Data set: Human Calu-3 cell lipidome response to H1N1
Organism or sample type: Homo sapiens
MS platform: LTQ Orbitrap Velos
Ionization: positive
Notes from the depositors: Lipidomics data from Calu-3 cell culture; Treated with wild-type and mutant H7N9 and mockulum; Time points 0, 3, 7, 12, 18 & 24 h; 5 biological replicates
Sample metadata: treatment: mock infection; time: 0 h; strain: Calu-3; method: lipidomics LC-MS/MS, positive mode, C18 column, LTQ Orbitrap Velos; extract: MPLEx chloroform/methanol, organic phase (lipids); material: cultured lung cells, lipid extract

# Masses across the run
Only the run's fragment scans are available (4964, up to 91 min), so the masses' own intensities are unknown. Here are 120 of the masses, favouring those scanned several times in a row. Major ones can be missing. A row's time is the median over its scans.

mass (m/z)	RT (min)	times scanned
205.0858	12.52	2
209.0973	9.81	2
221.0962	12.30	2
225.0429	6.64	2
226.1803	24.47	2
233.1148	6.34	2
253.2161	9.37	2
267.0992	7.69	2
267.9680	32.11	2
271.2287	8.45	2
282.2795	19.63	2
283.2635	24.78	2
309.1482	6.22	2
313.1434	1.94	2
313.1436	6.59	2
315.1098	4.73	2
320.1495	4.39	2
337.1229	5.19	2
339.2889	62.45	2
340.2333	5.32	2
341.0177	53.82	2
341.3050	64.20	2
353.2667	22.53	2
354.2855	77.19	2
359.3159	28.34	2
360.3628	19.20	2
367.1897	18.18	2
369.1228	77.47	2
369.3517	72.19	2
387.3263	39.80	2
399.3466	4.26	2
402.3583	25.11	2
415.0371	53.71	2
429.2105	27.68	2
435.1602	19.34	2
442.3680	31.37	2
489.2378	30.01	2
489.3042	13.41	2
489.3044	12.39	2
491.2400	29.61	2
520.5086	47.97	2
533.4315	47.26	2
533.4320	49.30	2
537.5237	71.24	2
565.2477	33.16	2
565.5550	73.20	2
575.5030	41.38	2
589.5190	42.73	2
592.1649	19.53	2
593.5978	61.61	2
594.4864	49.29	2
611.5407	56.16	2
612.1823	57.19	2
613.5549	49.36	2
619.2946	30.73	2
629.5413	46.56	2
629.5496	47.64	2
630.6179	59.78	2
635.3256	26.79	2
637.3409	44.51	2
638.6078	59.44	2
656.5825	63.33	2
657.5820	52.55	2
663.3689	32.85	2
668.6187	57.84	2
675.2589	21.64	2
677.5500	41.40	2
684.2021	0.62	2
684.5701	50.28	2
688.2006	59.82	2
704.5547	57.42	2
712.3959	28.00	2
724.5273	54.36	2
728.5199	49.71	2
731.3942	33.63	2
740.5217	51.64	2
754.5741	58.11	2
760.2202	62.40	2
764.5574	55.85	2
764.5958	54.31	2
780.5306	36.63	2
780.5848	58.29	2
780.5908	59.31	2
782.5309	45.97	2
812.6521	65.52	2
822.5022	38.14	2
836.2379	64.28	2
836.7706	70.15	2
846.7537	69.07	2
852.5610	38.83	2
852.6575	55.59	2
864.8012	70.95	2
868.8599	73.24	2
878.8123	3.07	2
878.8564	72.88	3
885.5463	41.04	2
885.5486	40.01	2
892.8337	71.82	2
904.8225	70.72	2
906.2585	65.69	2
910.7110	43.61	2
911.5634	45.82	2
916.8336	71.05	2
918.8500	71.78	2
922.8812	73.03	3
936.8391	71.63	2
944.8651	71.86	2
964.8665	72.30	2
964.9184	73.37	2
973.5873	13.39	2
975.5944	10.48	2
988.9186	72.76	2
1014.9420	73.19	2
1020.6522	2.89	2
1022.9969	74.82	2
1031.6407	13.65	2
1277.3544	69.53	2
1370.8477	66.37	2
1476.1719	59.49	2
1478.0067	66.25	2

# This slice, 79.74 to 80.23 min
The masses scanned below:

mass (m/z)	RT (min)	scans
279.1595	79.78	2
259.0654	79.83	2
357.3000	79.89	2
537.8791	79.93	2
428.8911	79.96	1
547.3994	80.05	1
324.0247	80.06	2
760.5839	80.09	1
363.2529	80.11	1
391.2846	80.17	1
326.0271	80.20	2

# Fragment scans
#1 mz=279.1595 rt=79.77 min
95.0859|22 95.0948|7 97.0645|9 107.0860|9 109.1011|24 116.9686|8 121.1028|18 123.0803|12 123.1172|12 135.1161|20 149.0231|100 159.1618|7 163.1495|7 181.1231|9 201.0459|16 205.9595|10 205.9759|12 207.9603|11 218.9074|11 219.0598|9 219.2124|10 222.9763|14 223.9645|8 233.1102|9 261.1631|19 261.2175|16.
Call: Likely formula C16H22O4 ([M+H]+, ion C16H23O4+).
Fragment ions: 181.1231 C11H17O2+ loss of C5H6O2; 149.0231 C8H5O3+; 135.1161 C10H15+; 123.1172 C9H15+; 123.0803 C8H11O+; 109.1011 C8H13+; 107.0860 C8H11+; 97.0645 C6H9O+; 95.0859 C7H11+

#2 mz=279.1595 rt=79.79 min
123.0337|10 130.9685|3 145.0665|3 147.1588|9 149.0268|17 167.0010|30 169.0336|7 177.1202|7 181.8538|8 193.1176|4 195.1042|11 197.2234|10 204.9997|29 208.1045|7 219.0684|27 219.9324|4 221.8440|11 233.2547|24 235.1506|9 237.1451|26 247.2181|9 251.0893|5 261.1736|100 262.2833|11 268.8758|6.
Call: Ion formula C16H23O4+; adduct and structure open. A better scan would help confirm this. Much of the strong signal is not assigned to this ion.

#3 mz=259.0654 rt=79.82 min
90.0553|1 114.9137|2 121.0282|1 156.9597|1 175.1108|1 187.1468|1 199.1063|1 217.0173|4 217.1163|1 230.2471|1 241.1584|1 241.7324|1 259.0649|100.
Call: Precursor loses C3H6 to 217.0173.

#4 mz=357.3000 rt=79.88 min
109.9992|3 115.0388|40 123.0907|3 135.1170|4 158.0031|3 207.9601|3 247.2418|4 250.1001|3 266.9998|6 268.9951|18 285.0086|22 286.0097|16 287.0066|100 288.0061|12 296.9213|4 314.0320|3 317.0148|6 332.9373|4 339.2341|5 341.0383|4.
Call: Likely formula C21H40O4 ([M+H]+, ion C21H41O4+).

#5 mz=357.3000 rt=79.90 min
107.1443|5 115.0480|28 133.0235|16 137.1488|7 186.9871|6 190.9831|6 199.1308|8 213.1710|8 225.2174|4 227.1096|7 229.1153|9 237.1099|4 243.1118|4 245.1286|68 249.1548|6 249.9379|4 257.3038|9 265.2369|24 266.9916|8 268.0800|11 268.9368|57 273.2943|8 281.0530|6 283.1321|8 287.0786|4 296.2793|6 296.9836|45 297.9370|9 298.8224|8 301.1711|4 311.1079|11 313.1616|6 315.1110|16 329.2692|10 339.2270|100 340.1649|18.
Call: Best ion formula, uncertain: C21H41O4+. A better scan would help confirm this. Much of the strong signal is not assigned to this ion.

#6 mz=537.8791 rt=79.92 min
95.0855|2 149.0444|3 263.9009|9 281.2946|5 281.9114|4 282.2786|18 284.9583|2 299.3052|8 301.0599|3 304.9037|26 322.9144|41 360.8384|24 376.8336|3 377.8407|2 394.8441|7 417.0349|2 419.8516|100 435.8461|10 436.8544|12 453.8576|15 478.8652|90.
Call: Likely inorganic or metal-containing ion.

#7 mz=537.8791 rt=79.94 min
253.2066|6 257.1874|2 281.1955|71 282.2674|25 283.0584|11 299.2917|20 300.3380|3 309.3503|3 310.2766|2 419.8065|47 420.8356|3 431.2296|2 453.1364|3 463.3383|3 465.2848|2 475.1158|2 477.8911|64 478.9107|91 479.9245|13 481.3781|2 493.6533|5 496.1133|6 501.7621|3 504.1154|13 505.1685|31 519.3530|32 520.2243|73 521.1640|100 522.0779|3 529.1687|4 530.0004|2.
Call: Likely inorganic or metal-containing ion. A better scan would help confirm this.

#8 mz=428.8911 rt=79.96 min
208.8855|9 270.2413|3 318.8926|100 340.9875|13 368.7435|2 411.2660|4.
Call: Likely inorganic or metal-containing ion.

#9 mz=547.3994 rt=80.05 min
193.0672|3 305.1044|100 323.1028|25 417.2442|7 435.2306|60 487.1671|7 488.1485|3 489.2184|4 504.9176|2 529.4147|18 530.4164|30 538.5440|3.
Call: Ion formula C33H55O6+; adduct and structure open. A better scan would help confirm this. Much of the strong signal is not assigned to this ion.

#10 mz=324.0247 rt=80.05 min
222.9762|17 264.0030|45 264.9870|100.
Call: Likely inorganic or metal-containing ion. A better scan would help confirm this.

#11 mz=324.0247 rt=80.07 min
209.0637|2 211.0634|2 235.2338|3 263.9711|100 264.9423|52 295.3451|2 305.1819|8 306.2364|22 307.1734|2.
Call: Likely inorganic or metal-containing ion.

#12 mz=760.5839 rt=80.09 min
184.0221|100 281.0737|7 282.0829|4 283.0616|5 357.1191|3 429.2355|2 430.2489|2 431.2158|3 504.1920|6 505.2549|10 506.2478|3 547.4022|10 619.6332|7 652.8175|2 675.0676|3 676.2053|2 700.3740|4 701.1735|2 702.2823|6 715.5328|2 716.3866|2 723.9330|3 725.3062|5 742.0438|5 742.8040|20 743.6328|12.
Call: Best ion formula, uncertain: C42H83NO8P+.

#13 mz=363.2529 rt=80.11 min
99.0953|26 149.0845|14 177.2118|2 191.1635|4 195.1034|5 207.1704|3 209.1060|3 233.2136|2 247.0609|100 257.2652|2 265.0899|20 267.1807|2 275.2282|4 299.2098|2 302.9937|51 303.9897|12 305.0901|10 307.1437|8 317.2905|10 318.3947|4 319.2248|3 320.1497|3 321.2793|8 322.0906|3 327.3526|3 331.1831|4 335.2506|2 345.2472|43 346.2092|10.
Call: Best ion formula, uncertain: C22H35O4+. Much of the strong signal is not assigned to this ion.

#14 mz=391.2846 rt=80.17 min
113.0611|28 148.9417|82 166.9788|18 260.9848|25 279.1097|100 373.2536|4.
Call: Best ion formula, uncertain: C24H39O4+. A better scan would help confirm this. Much of the strong signal is not assigned to this ion.

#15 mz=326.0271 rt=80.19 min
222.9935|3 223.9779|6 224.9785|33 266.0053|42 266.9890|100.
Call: Likely inorganic or metal-containing ion. A better scan would help confirm this.

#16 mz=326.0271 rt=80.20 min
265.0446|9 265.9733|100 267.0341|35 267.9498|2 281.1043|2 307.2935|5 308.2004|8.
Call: Likely inorganic or metal-containing ion. A better scan would help confirm this.

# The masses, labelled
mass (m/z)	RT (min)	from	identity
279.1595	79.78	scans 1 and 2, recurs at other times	probably C16H22O4 [M+H]+ (perhaps background, or a peak's tail)
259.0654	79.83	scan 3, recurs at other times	unknown (perhaps background, or a peak's tail)
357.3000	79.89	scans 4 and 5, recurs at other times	probably C21H40O4 [M+H]+ (perhaps background, or a peak's tail)
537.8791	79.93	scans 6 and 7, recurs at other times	probably an inorganic or metal-containing ion (perhaps background, or a peak's tail)
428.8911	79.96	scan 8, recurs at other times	probably an inorganic or metal-containing ion (perhaps background, or a peak's tail)
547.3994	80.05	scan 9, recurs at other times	probably C33H55O6+ (the spectrum may be mixed) (perhaps background, or a peak's tail)
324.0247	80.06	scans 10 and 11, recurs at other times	probably an inorganic or metal-containing ion (perhaps background, or a peak's tail)
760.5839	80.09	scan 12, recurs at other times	tentatively C42H83NO8P+ (perhaps background, or a peak's tail)
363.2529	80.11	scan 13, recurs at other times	tentatively C22H35O4+ (the spectrum may be mixed) (perhaps background, or a peak's tail)
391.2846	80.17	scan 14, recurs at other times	tentatively C24H39O4+ (the spectrum may be mixed) (perhaps background, or a peak's tail)
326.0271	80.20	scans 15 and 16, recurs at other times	probably an inorganic or metal-containing ion (perhaps background, or a peak's tail)